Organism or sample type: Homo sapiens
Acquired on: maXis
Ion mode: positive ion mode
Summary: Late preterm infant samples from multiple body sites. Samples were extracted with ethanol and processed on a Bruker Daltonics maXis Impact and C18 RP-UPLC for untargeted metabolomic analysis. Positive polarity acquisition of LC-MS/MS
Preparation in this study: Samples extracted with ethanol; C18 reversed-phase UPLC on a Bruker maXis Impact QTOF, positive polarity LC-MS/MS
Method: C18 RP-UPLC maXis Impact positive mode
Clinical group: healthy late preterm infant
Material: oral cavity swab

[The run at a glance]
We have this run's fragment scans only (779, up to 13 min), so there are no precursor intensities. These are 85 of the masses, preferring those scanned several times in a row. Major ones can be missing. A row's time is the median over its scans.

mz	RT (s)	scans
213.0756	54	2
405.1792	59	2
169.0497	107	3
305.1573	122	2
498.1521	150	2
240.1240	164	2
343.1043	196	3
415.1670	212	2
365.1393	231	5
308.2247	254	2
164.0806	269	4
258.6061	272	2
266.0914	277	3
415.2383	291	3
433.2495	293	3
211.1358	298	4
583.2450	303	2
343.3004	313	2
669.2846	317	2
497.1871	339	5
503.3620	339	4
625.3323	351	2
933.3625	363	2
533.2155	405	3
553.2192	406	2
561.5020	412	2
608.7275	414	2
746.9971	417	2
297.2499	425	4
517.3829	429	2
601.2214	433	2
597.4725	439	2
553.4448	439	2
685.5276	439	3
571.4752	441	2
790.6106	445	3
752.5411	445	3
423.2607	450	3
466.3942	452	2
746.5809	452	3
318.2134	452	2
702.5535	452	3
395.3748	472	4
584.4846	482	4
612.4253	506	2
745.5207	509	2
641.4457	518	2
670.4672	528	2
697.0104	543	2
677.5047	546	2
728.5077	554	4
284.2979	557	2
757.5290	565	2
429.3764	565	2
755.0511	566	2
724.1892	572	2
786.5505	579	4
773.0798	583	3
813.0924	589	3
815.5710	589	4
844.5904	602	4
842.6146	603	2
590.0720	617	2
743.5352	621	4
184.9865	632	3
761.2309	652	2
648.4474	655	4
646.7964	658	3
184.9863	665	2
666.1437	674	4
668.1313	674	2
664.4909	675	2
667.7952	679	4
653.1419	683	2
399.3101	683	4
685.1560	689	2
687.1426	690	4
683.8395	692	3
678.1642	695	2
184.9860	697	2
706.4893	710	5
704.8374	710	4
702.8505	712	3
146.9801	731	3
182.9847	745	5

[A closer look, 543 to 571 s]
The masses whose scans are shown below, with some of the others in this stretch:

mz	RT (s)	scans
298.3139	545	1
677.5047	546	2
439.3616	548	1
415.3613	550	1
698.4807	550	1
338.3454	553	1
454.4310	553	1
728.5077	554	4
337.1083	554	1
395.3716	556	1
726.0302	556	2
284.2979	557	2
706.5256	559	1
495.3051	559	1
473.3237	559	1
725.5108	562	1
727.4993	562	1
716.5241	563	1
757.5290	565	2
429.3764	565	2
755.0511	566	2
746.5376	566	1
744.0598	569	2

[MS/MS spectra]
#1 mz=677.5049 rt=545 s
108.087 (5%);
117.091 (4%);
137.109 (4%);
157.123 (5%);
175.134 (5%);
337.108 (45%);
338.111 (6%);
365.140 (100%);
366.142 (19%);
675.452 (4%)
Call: Ion formula probably C37H70N2NaO7+. This scan alone may not settle the call.

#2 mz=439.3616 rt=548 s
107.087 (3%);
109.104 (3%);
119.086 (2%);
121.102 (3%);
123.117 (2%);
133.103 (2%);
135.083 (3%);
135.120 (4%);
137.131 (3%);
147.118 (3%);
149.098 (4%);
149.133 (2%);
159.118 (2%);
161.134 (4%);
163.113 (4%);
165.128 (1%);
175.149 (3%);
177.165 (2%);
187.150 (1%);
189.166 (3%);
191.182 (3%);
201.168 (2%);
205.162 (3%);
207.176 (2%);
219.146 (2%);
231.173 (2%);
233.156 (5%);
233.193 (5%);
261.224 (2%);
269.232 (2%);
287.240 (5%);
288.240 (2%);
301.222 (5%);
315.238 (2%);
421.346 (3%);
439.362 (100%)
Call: Ion formula probably C30H47O2+. Estimated probability 0.71.
Fragment ions: m/z 107.087 C8H11+; m/z 119.086 C9H11+; m/z 121.102 C9H13+; m/z 123.117 C9H15+; m/z 137.131 C10H17+; m/z 147.118 C11H15+; m/z 149.098 C10H13O+; m/z 149.133 C11H17+; m/z 159.118 C12H15+; m/z 161.134 C12H17+; m/z 163.113 C11H15O+; m/z 165.128 C11H17O+; m/z 175.149 C13H19+; m/z 177.165 C13H21+; m/z 187.150 C14H19+; m/z 189.166 C14H21+; m/z 191.182 C14H23+; m/z 207.176 C14H23O+; m/z 231.173 C16H23O+; m/z 233.156 C15H21O2+; m/z 261.224 C18H29O+ (loss of C12H18O); m/z 287.240 C20H31O+ (loss of C10H16O); m/z 421.346 C30H45O+ (loss of H2O); m/z 439.362 C30H47O2+ precursor

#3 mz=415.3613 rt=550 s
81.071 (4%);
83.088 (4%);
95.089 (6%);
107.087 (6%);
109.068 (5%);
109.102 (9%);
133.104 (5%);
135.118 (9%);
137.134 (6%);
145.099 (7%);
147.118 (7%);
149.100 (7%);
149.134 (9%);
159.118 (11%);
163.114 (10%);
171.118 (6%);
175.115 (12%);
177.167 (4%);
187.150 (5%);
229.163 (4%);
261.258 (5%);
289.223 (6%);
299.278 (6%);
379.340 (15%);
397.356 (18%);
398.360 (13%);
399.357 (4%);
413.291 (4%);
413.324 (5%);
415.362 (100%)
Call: The ion is C28H47O2+. This scan alone may not settle the call.

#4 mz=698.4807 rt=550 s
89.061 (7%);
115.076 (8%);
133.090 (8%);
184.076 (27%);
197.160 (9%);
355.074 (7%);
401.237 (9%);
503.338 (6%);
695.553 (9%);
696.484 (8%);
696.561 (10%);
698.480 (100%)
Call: Ion formula probably C38H69NO8P+.

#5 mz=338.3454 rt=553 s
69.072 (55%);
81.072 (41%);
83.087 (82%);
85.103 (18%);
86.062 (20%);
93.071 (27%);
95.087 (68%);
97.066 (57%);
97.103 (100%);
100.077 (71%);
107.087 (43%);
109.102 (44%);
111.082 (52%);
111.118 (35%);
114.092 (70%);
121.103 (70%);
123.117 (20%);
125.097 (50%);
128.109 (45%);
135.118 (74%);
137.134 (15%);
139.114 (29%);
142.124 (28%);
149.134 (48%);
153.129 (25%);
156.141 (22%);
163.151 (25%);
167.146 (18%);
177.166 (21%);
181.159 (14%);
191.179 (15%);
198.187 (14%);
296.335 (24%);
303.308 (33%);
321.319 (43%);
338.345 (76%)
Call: Ion C22H44NO+, likely [M+H]+ of C22H43NO; structure open. Estimated probability 0.96. Likely class: Fatty Acyls.
Fragment ions: m/z 81.072 C6H9+; m/z 83.087 C6H11+; m/z 85.103 C6H13+; m/z 86.062 C4H8NO+; m/z 93.071 C7H9+; m/z 95.087 C7H11+; m/z 97.066 C6H9O+; m/z 97.103 C7H13+; m/z 100.077 C5H10NO+; m/z 107.087 C8H11+; m/z 109.102 C8H13+; m/z 111.082 C7H11O+; m/z 111.118 C8H15+; m/z 114.092 C6H12NO+; m/z 121.103 C9H13+; m/z 123.117 C9H15+; m/z 125.097 C8H13O+; m/z 128.109 C7H14NO+; m/z 135.118 C10H15+; m/z 137.134 C10H17+; m/z 139.114 C9H15O+ (loss of C13H29N); m/z 142.124 C8H16NO+ (loss of C14H28); m/z 149.134 C11H17+; m/z 153.129 C10H17O+ (loss of C12H27N); m/z 181.159 C12H21O+ (loss of C10H23N); m/z 198.187 C12H24NO+ (loss of C10H20); m/z 296.335 C20H42N+ (loss of C2H2O); m/z 303.308 C22H39+ (loss of H2O + NH3); m/z 321.319 C22H41O+ (loss of NH3); m/z 338.345 C22H44NO+ precursor

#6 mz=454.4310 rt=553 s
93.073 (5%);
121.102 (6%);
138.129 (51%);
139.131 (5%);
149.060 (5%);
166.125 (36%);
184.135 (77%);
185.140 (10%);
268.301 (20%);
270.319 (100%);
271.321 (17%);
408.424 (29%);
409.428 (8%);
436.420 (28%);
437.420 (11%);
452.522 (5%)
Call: [M+H]+ of C28H55NO3; a weak lead is 10-(octadecylamino)-10-oxodecanoic acid, CCCCCCCCCCCCCCCCCCNC(=O)CCCCCCCCC(=O)O or something close to it. Estimated probability 0.58. Likely class: Fatty Acyls. This scan alone may not settle the call.
Fragment ions: m/z 121.102 C9H13+; m/z 138.129 C9H16N+; m/z 184.135 C10H18NO2+; m/z 268.301 C18H38N+ (loss of C10H18O3); m/z 270.319 C18H40N+ (loss of C10H16O3); m/z 408.424 C27H54NO+ (loss of CH2O2); m/z 436.420 C28H54NO2+ (loss of H2O)

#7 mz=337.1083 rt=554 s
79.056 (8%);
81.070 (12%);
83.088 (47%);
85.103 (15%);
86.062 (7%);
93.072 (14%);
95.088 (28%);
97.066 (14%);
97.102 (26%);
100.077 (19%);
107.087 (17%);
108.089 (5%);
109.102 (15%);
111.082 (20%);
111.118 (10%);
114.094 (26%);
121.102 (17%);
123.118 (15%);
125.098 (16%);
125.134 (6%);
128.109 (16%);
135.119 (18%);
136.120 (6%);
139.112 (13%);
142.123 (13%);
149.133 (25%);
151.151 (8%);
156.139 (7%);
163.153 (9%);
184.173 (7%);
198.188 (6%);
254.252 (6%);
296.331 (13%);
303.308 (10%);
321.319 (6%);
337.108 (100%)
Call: Ion formula probably C18H18NaO5+. This scan alone may not settle the call.

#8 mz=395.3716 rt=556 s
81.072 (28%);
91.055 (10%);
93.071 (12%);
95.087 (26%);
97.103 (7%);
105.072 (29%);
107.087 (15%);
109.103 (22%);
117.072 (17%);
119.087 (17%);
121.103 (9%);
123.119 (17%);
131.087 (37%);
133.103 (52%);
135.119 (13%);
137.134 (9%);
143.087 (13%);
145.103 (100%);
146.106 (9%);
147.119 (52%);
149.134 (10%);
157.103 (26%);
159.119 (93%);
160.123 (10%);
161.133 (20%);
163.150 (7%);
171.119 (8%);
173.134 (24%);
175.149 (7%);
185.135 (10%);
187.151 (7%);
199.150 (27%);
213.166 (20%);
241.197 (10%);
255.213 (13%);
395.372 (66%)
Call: Ion formula probably C29H47+. Estimated probability 0.84. Likely class: Steroids and steroid derivatives. This scan alone may not settle the call.
Possible structures (probability): Ikshusterol, CCC(CCC(C)C1CCC2C3C(O)C=C4CC(O)CCC4(C)C3CCC12C)C(C)C as [M+H-2H2O]+ 0.13; Stigmast-4-ene-3,6-diol, CCC(CCC(C)C1CCC2C3CC(O)C4=CC(O)CCC4(C)C3CCC12C)C(C)C as [M+H-2H2O]+ 0.03; CCC(CCC(C)C1CCC2C3C=CC4=CC=CCC4(C)C3CCC12C)C(C)C as [M+H]+ 0.03; not listed 0.81
Fragment ions: m/z 81.072 C6H9+; m/z 91.055 C7H7+; m/z 93.071 C7H9+; m/z 95.087 C7H11+; m/z 97.103 C7H13+; m/z 107.087 C8H11+; m/z 119.087 C9H11+; m/z 121.103 C9H13+; m/z 131.087 C10H11+; m/z 133.103 C10H13+; m/z 137.134 C10H17+; m/z 143.087 C11H11+; m/z 145.103 C11H13+; m/z 147.119 C11H15+; m/z 149.134 C11H17+; m/z 157.103 C12H13+; m/z 159.119 C12H15+; m/z 161.133 C12H17+; m/z 163.150 C12H19+; m/z 171.119 C13H15+; m/z 173.134 C13H17+; m/z 175.149 C13H19+; m/z 199.150 C15H19+ (loss of C14H28); m/z 213.166 C16H21+ (loss of C13H26); m/z 241.197 C18H25+ (loss of C11H22); m/z 255.213 C19H27+ (loss of C10H20); m/z 395.372 C29H47+ precursor

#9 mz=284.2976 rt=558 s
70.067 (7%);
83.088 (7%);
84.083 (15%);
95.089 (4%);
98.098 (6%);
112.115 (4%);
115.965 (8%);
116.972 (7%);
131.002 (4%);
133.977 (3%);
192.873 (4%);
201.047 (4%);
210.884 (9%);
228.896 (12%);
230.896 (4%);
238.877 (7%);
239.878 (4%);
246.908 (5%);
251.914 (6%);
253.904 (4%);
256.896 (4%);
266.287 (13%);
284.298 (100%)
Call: Ion C18H38NO+, likely [M+H]+ of C18H37NO; structure open.

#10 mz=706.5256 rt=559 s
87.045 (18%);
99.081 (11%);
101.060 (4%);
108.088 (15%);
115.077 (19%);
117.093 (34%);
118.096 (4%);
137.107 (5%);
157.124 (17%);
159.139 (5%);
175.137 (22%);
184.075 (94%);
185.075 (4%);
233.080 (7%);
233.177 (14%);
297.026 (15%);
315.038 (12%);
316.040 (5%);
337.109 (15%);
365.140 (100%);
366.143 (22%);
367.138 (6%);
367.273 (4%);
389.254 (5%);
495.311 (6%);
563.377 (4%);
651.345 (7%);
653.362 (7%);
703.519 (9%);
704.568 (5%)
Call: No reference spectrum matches. No formula scored well. By mass alone: 115.077 C6H11O2+, 87.045 C4H7O2+.

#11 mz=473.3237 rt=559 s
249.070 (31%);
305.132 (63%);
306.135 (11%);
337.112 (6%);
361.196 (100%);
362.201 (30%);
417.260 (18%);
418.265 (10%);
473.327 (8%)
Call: Ion C29H46O3P+, likely [M+H]+ of C29H45O3P; structure open. Estimated probability 0.76. Likely class: Benzene and substituted derivatives. This scan alone may not settle the call.
Possible structures for C29H45O3P [M+H]+ (probability): CC(C)(C)c1ccc(OP(C)(=O)Oc2ccc(C(C)(C)C)cc2C(C)(C)C)c(C(C)(C)C)c1 0.18; bis(2,4-ditert-butylphenyl) methyl phosphite, COP(Oc1ccc(C(C)(C)C)cc1C(C)(C)C)Oc1ccc(C(C)(C)C)cc1C(C)(C)C 0.10; Cc1cc(C(C)(C)C)c(OP(O)Oc2ccc(C(C)(C)C)cc2C(C)(C)C)c(C(C)(C)C)c1 0.08; not listed 0.64
Fragment ions: m/z 305.132 C17H22O3P+ (loss of C12H24); m/z 361.196 C21H30O3P+ (loss of C8H16); m/z 417.260 C25H38O3P+ (loss of C4H8)

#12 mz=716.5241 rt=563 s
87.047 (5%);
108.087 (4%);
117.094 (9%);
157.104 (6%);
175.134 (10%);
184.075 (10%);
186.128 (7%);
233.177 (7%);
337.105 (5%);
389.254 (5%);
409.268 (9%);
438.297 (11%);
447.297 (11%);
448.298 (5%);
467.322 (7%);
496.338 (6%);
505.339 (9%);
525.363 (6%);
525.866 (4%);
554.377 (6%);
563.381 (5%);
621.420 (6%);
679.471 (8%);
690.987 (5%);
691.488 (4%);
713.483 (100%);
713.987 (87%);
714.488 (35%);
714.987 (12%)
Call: Ion formula probably C39H75NO8P+. This scan alone may not settle the call. Some main peaks are unassigned, so the spectrum may be mixed.

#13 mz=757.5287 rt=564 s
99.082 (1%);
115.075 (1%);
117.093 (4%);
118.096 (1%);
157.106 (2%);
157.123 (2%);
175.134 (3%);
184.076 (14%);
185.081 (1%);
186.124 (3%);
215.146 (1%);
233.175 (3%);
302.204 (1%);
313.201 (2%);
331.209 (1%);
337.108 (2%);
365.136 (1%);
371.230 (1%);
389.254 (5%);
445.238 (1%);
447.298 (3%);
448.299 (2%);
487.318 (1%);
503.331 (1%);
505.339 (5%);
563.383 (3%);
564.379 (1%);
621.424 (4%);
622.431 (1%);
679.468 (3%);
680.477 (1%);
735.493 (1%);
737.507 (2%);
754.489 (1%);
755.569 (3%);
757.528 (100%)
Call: Ion formula probably C42H75N2NaO6P+. Another ion of the same compound would help confirm this. Estimated probability 0.86.
Fragment ions: m/z 99.082 C6H11O+; m/z 115.075 C6H11O2+; m/z 117.093 C6H13O2+; m/z 157.123 C9H17O2+; m/z 175.134 C9H19O3+; m/z 184.076 C12H10NO+; m/z 186.124 C11H17NNa+; m/z 757.528 C42H75N2NaO6P+ precursor

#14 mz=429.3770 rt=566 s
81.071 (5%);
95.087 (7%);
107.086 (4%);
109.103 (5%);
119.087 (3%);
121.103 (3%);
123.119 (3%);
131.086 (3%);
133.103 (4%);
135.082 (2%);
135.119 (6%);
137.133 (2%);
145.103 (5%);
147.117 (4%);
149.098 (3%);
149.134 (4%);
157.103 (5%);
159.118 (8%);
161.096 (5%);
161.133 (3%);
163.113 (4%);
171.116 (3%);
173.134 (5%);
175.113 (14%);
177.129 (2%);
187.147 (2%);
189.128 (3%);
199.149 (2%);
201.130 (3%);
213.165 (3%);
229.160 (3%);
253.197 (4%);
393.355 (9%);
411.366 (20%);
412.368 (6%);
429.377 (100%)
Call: [M+H]+ of C29H48O2; a weak lead is CCC(CCC(C)C1CCC2C3C(=O)C=C4CC(O)CCC4(C)C3CCC12C)C(C)C or something close to it. Estimated probability 0.51. Likely class: Steroids and steroid derivatives.
Possible structures for C29H48O2 [M+H]+ (probability): CCC(CCC(C)C1CCC2C3C(=O)C=C4CC(O)CCC4(C)C3CCC12C)C(C)C 0.35; CCC(CCC(C)C1CCC2C3C(C=O)=C4CC(O)CCC4(C)C3CCC12C)C(C)C 0.07; Stigmastane-3,6-dione, CCC(CCC(C)C1CCC2C3CC(=O)C4CC(=O)CCC4(C)C3CCC12C)C(C)C 0.05; not listed 0.53
Fragment ions: m/z 81.071 C6H9+; m/z 95.087 C7H11+; m/z 107.086 C8H11+; m/z 109.103 C8H13+; m/z 119.087 C9H11+; m/z 121.103 C9H13+; m/z 131.086 C10H11+; m/z 133.103 C10H13+; m/z 135.082 C9H11O+; m/z 135.119 C10H15+; m/z 137.133 C10H17+; m/z 145.103 C11H13+; m/z 147.117 C11H15+; m/z 149.098 C10H13O+; m/z 149.134 C11H17+; m/z 159.118 C12H15+; m/z 161.096 C11H13O+; m/z 161.133 C12H17+; m/z 163.113 C11H15O+; m/z 171.116 C13H15+; m/z 173.134 C13H17+; m/z 175.113 C12H15O+; m/z 177.129 C12H17O+; m/z 187.147 C14H19+; m/z 189.128 C13H17O+; m/z 199.149 C15H19+; m/z 213.165 C16H21+; m/z 229.160 C16H21O+; m/z 393.355 C29H45+ (loss of 2 H2O); m/z 411.366 C29H47O+ (loss of H2O); m/z 429.377 C29H49O2+ precursor

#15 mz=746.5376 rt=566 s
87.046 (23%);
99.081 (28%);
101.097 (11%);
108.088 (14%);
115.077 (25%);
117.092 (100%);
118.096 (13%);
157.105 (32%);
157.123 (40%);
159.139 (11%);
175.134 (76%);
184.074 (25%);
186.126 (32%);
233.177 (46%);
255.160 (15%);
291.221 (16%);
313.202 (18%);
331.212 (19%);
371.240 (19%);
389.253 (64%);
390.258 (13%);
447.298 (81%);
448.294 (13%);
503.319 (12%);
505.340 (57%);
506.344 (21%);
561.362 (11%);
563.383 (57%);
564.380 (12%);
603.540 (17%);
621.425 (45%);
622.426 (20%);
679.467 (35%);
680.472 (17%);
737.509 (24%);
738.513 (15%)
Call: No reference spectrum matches. Tentative formulas, best first: C40H76NO11+, score 0.10. By mass alone: 115.077 C6H11O2+, 87.046 C4H7O2+.

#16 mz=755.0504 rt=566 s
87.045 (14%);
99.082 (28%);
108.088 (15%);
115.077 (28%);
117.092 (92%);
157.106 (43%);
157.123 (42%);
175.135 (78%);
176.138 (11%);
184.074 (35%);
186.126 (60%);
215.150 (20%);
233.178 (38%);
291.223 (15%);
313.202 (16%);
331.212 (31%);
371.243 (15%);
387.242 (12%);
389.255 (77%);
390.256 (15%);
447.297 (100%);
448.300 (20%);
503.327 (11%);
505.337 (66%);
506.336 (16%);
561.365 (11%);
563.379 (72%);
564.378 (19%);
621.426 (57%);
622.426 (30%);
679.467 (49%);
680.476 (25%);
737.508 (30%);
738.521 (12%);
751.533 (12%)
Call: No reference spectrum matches. No formula scored well. By mass alone: 115.077 C6H11O2+, 87.045 C4H7O2+.

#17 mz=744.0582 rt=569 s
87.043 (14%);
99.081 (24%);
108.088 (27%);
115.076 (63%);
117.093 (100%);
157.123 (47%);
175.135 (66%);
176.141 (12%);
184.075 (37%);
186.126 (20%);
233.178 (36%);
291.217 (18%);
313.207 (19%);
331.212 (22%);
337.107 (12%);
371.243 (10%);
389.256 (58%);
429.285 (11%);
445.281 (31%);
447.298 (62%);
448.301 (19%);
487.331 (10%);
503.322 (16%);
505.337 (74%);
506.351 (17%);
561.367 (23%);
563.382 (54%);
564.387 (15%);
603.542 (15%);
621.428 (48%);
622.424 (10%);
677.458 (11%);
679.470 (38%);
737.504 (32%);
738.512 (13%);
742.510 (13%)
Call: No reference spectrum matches. No formula scored well. By mass alone: 117.093 C6H13O2+, 87.043 C4H7O2+.

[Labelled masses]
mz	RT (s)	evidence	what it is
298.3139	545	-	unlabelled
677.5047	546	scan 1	tentatively C37H70N2NaO7+
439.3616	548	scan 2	tentatively C30H47O2+
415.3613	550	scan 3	probably C28H47O2+
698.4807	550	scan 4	tentatively C38H69NO8P+
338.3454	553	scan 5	probably C22H43NO [M+H]+
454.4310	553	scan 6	tentatively 10-(octadecylamino)-10-oxodecanoic acid or an isomer, C28H55NO3 [M+H]+, usually a lab contaminant
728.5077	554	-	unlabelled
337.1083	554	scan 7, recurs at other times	tentatively C18H18NaO5+ (perhaps background, or a peak's tail)
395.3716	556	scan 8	tentatively C29H47+
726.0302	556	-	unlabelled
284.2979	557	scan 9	probably C18H37NO [M+H]+
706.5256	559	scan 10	unlabelled
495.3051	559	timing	probably [M+Na]+ of the molecule that gives 473.3237 (C29H45O3P)
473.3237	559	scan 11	probably C29H45O3P [M+H]+
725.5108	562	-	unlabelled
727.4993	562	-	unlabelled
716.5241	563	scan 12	tentatively C39H75NO8P+ (the spectrum may be mixed)
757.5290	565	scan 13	tentatively C42H75N2NaO6P+
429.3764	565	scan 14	tentatively CCC(CCC(C)C1CCC2C3C(=O)C=C4CC(O)CCC4(C)C3CCC12C)C(C)C or an isomer, C29H48O2 [M+H]+
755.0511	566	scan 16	unlabelled
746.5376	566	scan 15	unlabelled
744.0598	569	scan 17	unlabelled

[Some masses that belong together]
- At 559 s, 2 masses probably come from one molecule, C29H45O3P: 473.3237 [M+H]+ and 495.3051 [M+Na]+.